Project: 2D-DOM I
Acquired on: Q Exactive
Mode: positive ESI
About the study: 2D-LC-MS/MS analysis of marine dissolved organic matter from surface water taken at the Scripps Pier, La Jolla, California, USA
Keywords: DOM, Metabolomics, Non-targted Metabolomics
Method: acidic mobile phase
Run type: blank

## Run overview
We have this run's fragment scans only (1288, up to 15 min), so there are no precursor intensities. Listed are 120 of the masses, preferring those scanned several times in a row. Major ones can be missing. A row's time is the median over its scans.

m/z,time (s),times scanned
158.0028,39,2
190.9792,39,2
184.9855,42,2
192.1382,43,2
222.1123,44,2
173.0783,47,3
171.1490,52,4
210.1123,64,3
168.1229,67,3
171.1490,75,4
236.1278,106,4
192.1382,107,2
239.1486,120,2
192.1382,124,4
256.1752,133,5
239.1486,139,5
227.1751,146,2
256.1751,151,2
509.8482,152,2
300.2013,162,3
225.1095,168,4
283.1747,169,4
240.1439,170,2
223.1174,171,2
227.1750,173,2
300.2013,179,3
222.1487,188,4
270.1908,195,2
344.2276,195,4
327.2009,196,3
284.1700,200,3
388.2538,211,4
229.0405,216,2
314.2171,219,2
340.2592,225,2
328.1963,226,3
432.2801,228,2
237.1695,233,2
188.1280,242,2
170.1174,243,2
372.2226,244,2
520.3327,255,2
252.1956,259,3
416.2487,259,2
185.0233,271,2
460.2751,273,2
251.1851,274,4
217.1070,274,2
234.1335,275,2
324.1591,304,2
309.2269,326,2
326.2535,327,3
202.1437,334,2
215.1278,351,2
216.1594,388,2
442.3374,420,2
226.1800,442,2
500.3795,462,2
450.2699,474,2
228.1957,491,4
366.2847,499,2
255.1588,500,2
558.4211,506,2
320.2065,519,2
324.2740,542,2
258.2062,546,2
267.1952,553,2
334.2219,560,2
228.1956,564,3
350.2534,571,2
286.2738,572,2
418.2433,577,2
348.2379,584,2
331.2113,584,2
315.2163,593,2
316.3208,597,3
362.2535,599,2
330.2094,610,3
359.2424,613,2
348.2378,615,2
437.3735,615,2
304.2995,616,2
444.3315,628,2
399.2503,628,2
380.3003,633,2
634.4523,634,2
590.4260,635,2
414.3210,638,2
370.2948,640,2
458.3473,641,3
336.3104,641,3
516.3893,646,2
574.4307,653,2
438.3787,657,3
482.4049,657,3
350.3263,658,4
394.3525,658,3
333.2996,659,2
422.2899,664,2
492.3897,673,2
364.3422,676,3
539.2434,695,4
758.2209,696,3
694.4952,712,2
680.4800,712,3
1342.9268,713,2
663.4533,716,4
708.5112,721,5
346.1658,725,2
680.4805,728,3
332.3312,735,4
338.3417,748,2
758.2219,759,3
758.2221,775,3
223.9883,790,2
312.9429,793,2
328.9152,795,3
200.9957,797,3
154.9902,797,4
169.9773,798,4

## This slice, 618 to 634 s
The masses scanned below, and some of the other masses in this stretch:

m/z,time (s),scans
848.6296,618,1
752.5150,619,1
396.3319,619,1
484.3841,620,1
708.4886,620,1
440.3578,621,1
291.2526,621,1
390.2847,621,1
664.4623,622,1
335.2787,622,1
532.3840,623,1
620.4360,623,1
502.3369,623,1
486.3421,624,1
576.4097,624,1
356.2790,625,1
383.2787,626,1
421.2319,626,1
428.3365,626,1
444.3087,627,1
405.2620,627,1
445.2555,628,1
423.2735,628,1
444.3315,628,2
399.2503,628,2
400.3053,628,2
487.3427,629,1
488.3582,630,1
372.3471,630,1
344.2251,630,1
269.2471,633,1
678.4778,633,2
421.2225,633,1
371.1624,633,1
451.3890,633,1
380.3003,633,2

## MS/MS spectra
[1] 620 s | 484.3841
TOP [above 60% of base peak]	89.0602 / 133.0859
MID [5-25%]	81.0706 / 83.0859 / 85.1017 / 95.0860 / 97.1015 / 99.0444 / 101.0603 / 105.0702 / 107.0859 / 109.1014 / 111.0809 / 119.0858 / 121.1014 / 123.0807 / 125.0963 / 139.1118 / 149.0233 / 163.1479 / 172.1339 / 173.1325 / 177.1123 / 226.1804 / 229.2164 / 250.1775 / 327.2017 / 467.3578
Ion C24H54NO8+, likely [M+NH4]+ of C24H50O8; structure open. Estimated probability 0.95.
Peaks: 467.3578 C24H51O8+ (loss of NH3); 327.2017 C14H31O8+; 229.2164 C14H29O2+; 226.1804 C13H24NO2+; 177.1123 C8H17O4+; 173.1325 C13H17+; 172.1339 C9H18NO2+; 163.1479 C12H19+; 139.1118 C9H15O+; 133.0859 C6H13O3+; 125.0963 C8H13O+; 123.0807 C8H11O+; 121.1014 C9H13+; 119.0858 C9H11+; 111.0809 C7H11O+; 109.1014 C8H13+; 107.0859 C8H11+; 105.0702 C8H9+; 101.0603 C5H9O2+; 99.0444 C5H7O2+; 97.1015 C7H13+; 95.0860 C7H11+; 89.0602 C4H9O2+; 85.1017 C6H13+; 83.0859 C6H11+; 81.0706 C6H9+
Chance of each structure for C24H50O8 [M+NH4]+: CCCCCCCCCCOCCOCCOCCOCCOCCOCCOCCO (0.50); none of these (0.50)

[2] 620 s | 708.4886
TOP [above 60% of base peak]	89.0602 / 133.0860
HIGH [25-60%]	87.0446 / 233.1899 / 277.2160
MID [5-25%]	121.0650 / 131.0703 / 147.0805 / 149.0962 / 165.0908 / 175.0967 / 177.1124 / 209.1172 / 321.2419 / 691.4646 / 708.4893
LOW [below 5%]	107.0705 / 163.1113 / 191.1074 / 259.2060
Tentatively Octoxynol-11, CC(C)(C)CC(C)(C)c1ccc(OCCOCCOCCOCCOCCOCCOCCOCCOCCOCCOCCO)cc1 (C36H66O12, [M+NH4]+). Estimated probability 0.58.
Peaks: 708.4893 C36H70NO12+ (precursor); 691.4646 C36H67O12+ (loss of NH3); 277.2160 C18H29O2+; 259.2060 C18H27O+; 233.1899 C16H25O+; 209.1172 C12H17O3+; 191.1074 C12H15O2+; 177.1124 C8H17O4+; 175.0967 C8H15O4+; 165.0908 C10H13O2+; 163.1113 C11H15O+; 149.0962 C10H13O+; 147.0805 C10H11O+; 133.0860 C6H13O3+; 131.0703 C6H11O3+; 121.0650 C8H9O+; 107.0705 C4H11O3+; 89.0602 C4H9O2+; 87.0446 C4H7O2+
Chance of each structure for C36H66O12 [M+NH4]+: Octoxynol-11, CC(C)(C)CC(C)(C)c1ccc(OCCOCCOCCOCCOCCOCCOCCOCCOCCOCCOCCO)cc1 (0.58); CCCCCCCCc1ccc(OCCOCCOCCOCCOCCOCCOCCOCCOCCOCCOCCO)cc1 (0.08); none of these (0.34)

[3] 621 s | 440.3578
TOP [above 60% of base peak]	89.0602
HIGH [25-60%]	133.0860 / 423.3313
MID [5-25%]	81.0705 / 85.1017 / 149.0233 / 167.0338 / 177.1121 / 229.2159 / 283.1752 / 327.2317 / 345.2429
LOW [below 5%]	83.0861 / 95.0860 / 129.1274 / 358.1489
Ion C22H50NO7+, likely [M+NH4]+ of C22H46O7; structure open. Estimated probability 0.95. Class: Organooxygen compounds.
Peaks: 423.3313 C22H47O7+ (loss of NH3); 283.1752 C12H27O7+; 229.2159 C14H29O2+; 177.1121 C8H17O4+; 133.0860 C6H13O3+; 129.1274 C8H17O+; 95.0860 C7H11+; 89.0602 C4H9O2+; 85.1017 C6H13+; 83.0861 C6H11+; 81.0705 C6H9+
Chance of each structure for C22H46O7 [M+NH4]+: CCCCCCCCCCOCCOCCOCCOCCOCCOCCO (0.45); CC(C)CCCCCCCOCCOCCOCCOCCOCCOCCO (0.06); none of these (0.49)

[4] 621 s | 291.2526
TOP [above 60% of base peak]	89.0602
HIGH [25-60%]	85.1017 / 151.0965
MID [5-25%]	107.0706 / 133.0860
Ion C16H35O4+, likely [M+H]+ of C16H34O4; structure open. Estimated probability 1.00.
Peaks: 151.0965 C6H15O4+; 107.0706 C4H11O3+; 85.1017 C6H13+

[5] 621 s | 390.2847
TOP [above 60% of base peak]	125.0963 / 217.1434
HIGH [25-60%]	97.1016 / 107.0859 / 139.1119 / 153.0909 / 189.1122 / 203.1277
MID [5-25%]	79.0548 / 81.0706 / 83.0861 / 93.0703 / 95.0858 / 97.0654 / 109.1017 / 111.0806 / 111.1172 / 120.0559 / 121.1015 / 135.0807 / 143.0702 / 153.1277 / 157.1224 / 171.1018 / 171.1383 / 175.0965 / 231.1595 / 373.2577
Composition C20H40NO6+; not identified further. Estimated probability 0.99.
Peaks: 231.1595 C12H23O4+; 217.1434 C11H21O4+; 203.1277 C10H19O4+; 189.1122 C9H17O4+; 175.0965 C8H15O4+; 171.1383 C10H19O2+; 171.1018 C9H15O3+; 157.1224 C9H17O2+; 153.1277 C10H17O+; 153.0909 C9H13O2+; 143.0702 C7H11O3+; 139.1119 C9H15O+; 135.0807 C9H11O+; 125.0963 C8H13O+; 121.1015 C9H13+; 111.1172 C8H15+; 111.0806 C7H11O+; 109.1017 C8H13+; 107.0859 C8H11+; 97.1016 C7H13+; 97.0654 C6H9O+; 95.0858 C7H11+; 93.0703 C7H9+; 83.0861 C6H11+; 81.0706 C6H9+; 79.0548 C6H7+

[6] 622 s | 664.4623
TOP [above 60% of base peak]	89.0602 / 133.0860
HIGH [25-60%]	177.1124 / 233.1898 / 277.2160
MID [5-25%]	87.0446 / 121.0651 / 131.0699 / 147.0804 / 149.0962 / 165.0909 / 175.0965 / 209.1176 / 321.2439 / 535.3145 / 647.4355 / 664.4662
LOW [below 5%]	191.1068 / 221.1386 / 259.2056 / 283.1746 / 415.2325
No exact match. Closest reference: Nonoxynol-9, CCCCCCCCCc1ccc(OCCOCCOCCOCCOCCOCCOCCOCCOCCO)cc1 ([M+NH4]+ 634.4525), shifted by +30.0106 (+CH2O). That gives C34H62O11 ([M+NH4]+). The link is tentative.
Peaks: 664.4662 C34H66NO11+ (precursor); 321.2439 C20H33O3+; 277.2160 C18H29O2+; 221.1386 C10H21O5+; 209.1176 C12H17O3+; 191.1068 C12H15O2+; 177.1124 C8H17O4+; 175.0965 C8H15O4+; 165.0909 C10H13O2+; 149.0962 C10H13O+; 147.0804 C10H11O+; 133.0860 C6H13O3+; 131.0699 C6H11O3+; 121.0651 C8H9O+; 89.0602 C4H9O2+; 87.0446 C4H7O2+

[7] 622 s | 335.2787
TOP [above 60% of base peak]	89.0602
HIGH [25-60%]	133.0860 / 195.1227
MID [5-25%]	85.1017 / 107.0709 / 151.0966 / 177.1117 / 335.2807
Ion C18H39O5+, likely [M+H]+ of C18H38O5; structure open. Estimated probability 0.99.
Peaks: 335.2807 C18H39O5+ (precursor); 195.1227 C8H19O5+; 151.0966 C6H15O4+; 107.0709 C4H11O3+; 85.1017 C6H13+

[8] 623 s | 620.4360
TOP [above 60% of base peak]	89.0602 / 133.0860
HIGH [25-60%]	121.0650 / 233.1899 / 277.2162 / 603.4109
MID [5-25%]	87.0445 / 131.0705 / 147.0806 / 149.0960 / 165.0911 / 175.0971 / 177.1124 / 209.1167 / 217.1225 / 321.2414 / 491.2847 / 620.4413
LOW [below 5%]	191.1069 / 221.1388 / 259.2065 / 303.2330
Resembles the [M+NH4]+ spectrum of Nonoxynol-9 (CCCCCCCCCc1ccc(OCCOCCOCCOCCOCCOCCOCCOCCOCCO)cc1, m/z 634.4525); the precursor differs by -CH2. That gives C32H58O10 ([M+NH4]+). Suggests one CH2 fewer (demethylated form or lower homolog). The scaffold is a hypothesis.
Peaks: 620.4413 C32H62NO10+ (precursor); 603.4109 C32H59O10+ (loss of NH3); 491.2847 C24H43O10+; 277.2162 C18H29O2+; 259.2065 C18H27O+; 233.1899 C16H25O+; 221.1388 C10H21O5+; 209.1167 C12H17O3+; 191.1069 C12H15O2+; 177.1124 C8H17O4+; 175.0971 C8H15O4+; 165.0911 C10H13O2+; 149.0960 C10H13O+; 147.0806 C10H11O+; 133.0860 C6H13O3+; 131.0705 C6H11O3+; 121.0650 C8H9O+; 89.0602 C4H9O2+; 87.0445 C4H7O2+

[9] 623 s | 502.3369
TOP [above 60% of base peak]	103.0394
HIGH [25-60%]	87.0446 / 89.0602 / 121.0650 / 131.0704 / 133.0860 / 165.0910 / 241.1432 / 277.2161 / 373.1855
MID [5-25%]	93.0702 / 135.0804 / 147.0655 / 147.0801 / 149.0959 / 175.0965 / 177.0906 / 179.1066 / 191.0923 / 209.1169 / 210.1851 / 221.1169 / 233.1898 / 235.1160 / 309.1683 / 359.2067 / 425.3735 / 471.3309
Composition C26H48NO8+; not identified further. Estimated probability 0.99.
Peaks: 373.1855 C18H29O8+; 359.2067 C18H31O7+; 277.2161 C18H29O2+; 241.1432 C13H21O4+; 233.1898 C16H25O+; 221.1169 C13H17O3+; 210.1851 C13H24NO+; 209.1169 C12H17O3+; 191.0923 C8H15O5+; 179.1066 C11H15O2+; 177.0906 C11H13O2+; 175.0965 C8H15O4+; 165.0910 C10H13O2+; 149.0959 C10H13O+; 147.0801 C10H11O+; 147.0655 C6H11O4+; 135.0804 C9H11O+; 133.0860 C6H13O3+; 131.0704 C6H11O3+; 121.0650 C8H9O+; 103.0394 C4H7O3+; 93.0702 C7H9+; 89.0602 C4H9O2+; 87.0446 C4H7O2+

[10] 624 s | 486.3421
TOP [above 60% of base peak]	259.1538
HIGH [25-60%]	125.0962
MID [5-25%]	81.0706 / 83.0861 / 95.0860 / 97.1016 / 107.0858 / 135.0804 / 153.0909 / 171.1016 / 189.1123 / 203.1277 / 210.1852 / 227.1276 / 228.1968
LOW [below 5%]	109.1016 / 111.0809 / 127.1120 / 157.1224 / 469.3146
Composition C26H48NO7+; not identified further. Estimated probability 0.95.
Peaks: 259.1538 C13H23O5+; 228.1968 C13H26NO2+; 227.1276 C12H19O4+; 210.1852 C13H24NO+; 203.1277 C10H19O4+; 189.1123 C9H17O4+; 171.1016 C9H15O3+; 157.1224 C9H17O2+; 153.0909 C9H13O2+; 135.0804 C9H11O+; 127.1120 C8H15O+; 125.0962 C8H13O+; 111.0809 C7H11O+; 109.1016 C8H13+; 107.0858 C8H11+; 97.1016 C7H13+; 95.0860 C7H11+; 83.0861 C6H11+; 81.0706 C6H9+

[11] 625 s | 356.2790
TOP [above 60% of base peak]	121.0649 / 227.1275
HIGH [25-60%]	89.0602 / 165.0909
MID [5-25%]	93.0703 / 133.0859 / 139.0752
Composition C20H38NO4+; not identified further. Estimated probability 1.00.
Peaks: 227.1275 C12H19O4+; 165.0909 C10H13O2+; 139.0752 C8H11O2+; 121.0649 C8H9O+; 93.0703 C7H9+

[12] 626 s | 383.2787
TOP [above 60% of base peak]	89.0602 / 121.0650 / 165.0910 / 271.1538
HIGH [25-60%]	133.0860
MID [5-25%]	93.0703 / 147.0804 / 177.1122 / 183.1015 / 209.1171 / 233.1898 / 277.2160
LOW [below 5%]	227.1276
Composition C22H39O5+; not identified further. Estimated probability 1.00.
Peaks: 277.2160 C18H29O2+; 271.1538 C14H23O5+; 233.1898 C16H25O+; 227.1276 C12H19O4+; 209.1171 C12H17O3+; 183.1015 C10H15O3+; 165.0910 C10H13O2+; 147.0804 C10H11O+; 121.0650 C8H9O+; 93.0703 C7H9+

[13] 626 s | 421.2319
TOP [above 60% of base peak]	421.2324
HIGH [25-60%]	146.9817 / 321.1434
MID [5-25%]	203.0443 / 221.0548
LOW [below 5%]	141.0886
Ion C18H39NaO7P+, likely [M+Na]+ of C18H39O7P; structure open. Estimated probability 1.00.
Peaks: 421.2324 C18H39NaO7P+ (precursor); 321.1434 C12H27NaO6P+; 221.0548 C6H15NaO5P+; 203.0443 C6H13NaO4P+; 146.9817 C2H5NaO4P+; 141.0886 C6H14NaO2+
Chance of each structure for C18H39O7P [M+Na]+: Tri(butoxyethyl)phosphate, CCCCOCCOP(=O)(OCCOCCCC)OCCOCCCC (0.17); none of these (0.83)

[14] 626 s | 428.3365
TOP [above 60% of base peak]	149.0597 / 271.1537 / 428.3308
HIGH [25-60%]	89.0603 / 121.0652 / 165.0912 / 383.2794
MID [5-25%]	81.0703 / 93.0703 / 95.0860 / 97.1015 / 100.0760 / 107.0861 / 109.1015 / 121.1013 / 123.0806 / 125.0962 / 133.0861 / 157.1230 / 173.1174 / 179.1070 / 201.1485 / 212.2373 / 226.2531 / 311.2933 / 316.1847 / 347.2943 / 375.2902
Losses from the precursor: C2H7N to 383.2794. Fragments with one fitting formula: 173.1174 C9H17O3+, 157.1230 C9H17O2+, 133.0861 C6H13O3+, 125.0962 C8H13O+, 123.0806 C8H11O+, 121.1013 C9H13+, 121.0652 C8H9O+, 109.1015 C8H13+, 107.0861 C8H11+, 100.0760 C5H10NO+, 97.1015 C7H13+, 95.0860 C7H11+, 93.0703 C7H9+, 89.0603 C4H9O2+, 81.0703 C6H9+. Often a marker: 133.0861 (polyethylene glycol unit), 89.0603 (polyethylene glycol unit); isomers are possible. Formula: undetermined. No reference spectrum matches.

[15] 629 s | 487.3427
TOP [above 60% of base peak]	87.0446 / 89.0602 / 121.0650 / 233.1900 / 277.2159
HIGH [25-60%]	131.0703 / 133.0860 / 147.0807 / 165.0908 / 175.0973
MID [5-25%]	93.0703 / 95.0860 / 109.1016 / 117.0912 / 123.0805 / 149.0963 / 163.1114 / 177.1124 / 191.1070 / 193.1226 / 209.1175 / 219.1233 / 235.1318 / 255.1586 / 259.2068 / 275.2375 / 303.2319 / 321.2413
Fragments with one fitting formula: 149.0963 C10H13O+, 133.0860 C6H13O3+, 131.0703 C6H11O3+, 123.0805 C8H11O+, 121.0650 C8H9O+, 117.0912 C6H13O2+, 109.1016 C8H13+, 95.0860 C7H11+, 93.0703 C7H9+, 89.0602 C4H9O2+, 87.0446 C4H7O2+. Often a marker: 133.0860 (polyethylene glycol unit), 89.0602 (polyethylene glycol unit); isomers are possible. Formula: undetermined. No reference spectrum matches.

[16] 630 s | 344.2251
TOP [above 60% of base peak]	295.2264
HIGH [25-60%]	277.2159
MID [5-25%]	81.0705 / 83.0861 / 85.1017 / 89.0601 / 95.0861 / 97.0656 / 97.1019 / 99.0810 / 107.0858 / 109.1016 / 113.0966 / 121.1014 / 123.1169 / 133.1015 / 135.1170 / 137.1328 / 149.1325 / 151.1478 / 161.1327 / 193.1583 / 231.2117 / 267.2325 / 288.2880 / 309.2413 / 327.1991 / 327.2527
Ion formula probably C18H34NO3S+. Estimated probability 0.83.
Peaks: 327.1991 C18H31O3S+ (loss of NH3); 295.2264 C18H31O3+ (loss of H3NS); 277.2159 C18H29O2+; 267.2325 C17H31O2+ (loss of CH3NOS); 231.2117 C17H27+; 193.1583 C13H21O+; 161.1327 C12H17+; 151.1478 C11H19+; 149.1325 C11H17+; 137.1328 C10H17+; 135.1170 C10H15+; 133.1015 C10H13+; 123.1169 C9H15+; 121.1014 C9H13+; 113.0966 C7H13O+; 109.1016 C8H13+; 107.0858 C8H11+; 99.0810 C6H11O+; 97.1019 C7H13+; 97.0656 C6H9O+; 95.0861 C7H11+; 85.1017 C6H13+; 83.0861 C6H11+; 81.0705 C6H9+

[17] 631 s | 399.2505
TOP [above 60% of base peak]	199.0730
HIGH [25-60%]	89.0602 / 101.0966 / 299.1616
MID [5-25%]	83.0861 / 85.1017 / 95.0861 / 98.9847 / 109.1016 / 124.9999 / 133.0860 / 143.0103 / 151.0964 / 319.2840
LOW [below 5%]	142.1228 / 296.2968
Appears at about the same time as scan 13, and together they fit one molecule, C18H39O7P, as [M+Na]+ there and [M+H]+ here. [M+H]+ of C18H39O7P. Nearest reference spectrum Tri(butoxyethyl)phosphate, CCCCOCCOP(=O)(OCCOCCCC)OCCOCCCC; the fit is partial, so an isomer is as likely.
Peaks: 299.1616 C12H28O6P+; 199.0730 C6H16O5P+; 143.0103 C2H8O5P+; 124.9999 C2H6O4P+; 101.0966 C6H13O+; 98.9847 H4O4P+; 83.0861 C6H11+

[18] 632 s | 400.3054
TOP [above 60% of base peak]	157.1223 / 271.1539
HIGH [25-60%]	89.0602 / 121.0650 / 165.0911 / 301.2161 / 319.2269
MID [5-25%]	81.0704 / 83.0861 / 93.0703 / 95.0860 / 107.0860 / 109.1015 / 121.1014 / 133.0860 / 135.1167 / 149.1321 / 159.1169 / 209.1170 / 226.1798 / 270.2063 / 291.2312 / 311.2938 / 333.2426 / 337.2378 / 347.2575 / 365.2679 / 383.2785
Composition C22H42NO5+; not identified further. Estimated probability 1.00.
Peaks: 337.2378 C20H33O4+; 333.2426 C21H33O3+; 319.2269 C20H31O3+; 301.2161 C20H29O2+; 271.1539 C14H23O5+; 270.2063 C15H28NO3+; 226.1798 C13H24NO2+; 209.1170 C12H17O3+; 165.0911 C10H13O2+; 159.1169 C12H15+; 157.1223 C9H17O2+; 149.1321 C11H17+; 135.1167 C10H15+; 121.1014 C9H13+; 121.0650 C8H9O+; 109.1015 C8H13+; 107.0860 C8H11+; 95.0860 C7H11+; 93.0703 C7H9+; 83.0861 C6H11+; 81.0704 C6H9+

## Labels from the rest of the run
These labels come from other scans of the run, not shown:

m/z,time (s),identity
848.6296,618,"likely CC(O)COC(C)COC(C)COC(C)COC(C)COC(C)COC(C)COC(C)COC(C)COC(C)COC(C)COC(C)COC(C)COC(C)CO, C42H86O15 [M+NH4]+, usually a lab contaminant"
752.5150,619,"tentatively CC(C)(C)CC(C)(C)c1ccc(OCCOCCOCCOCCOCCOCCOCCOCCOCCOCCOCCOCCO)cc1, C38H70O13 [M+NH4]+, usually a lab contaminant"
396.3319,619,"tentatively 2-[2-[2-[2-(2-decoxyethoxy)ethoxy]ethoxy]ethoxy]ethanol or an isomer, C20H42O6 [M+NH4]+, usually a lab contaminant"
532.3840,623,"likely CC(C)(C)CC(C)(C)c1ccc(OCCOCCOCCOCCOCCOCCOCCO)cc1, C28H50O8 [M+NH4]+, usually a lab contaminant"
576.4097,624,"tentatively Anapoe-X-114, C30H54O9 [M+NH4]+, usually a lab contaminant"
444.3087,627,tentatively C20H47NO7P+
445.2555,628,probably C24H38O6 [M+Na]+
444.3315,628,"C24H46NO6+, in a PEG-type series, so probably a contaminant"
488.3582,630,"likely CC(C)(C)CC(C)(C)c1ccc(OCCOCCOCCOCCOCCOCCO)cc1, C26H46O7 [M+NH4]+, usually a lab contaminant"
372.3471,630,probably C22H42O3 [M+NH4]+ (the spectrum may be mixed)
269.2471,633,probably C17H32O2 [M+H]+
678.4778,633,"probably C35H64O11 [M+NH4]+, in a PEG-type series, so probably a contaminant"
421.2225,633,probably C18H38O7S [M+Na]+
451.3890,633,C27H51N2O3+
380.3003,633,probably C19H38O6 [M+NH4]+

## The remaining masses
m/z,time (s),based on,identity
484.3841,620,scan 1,"probably C24H50O8 [M+NH4]+, in a PEG-type series, so probably a contaminant"
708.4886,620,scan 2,"tentatively Octoxynol-11, C36H66O12 [M+NH4]+, usually a lab contaminant"
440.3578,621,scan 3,"probably C22H46O7 [M+NH4]+, in a PEG-type series, so probably a contaminant"
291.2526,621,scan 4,probably C16H34O4 [M+H]+
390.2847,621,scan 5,C20H40NO6+
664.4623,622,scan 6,"probably C34H62O11 [M+NH4]+, in a PEG-type series, so probably a contaminant"
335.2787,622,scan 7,probably C18H38O5 [M+H]+
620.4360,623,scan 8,"probably C32H58O10 [M+NH4]+, in a PEG-type series, so probably a contaminant"
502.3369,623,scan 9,C26H48NO8+
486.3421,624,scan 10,C26H48NO7+
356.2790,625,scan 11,"C20H38NO4+, in a PEG-type series, so probably a contaminant"
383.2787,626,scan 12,C22H39O5+
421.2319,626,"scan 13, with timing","probably [M+Na]+ of the molecule that gives 399.2503 (tentatively Tri(butoxyethyl)phosphate or an isomer), usually a lab contaminant"
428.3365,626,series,"probably a PEG-type polymer or detergent, in a series 44.026 Da apart in neutral mass"
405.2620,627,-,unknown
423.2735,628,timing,probably [M+H]+ of the molecule that gives 445.2555 (C24H38O6)
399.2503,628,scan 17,"tentatively Tri(butoxyethyl)phosphate or an isomer, C18H39O7P [M+H]+, usually a lab contaminant"
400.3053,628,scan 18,"C22H42NO5+, in a PEG-type series, so probably a contaminant"
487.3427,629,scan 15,unknown
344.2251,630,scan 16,tentatively C18H34NO3S+
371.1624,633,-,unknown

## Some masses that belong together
- At 628 s, 2 masses probably come from one molecule, C24H38O6: 445.2555 [M+Na]+ and 423.2735 [M+H]+.
- At 628 s, 2 masses probably come from one molecule, tentatively Tri(butoxyethyl)phosphate or an isomer (C18H39O7P), usually a lab contaminant: 399.2503 [M+H]+ and 421.2319 [M+Na]+.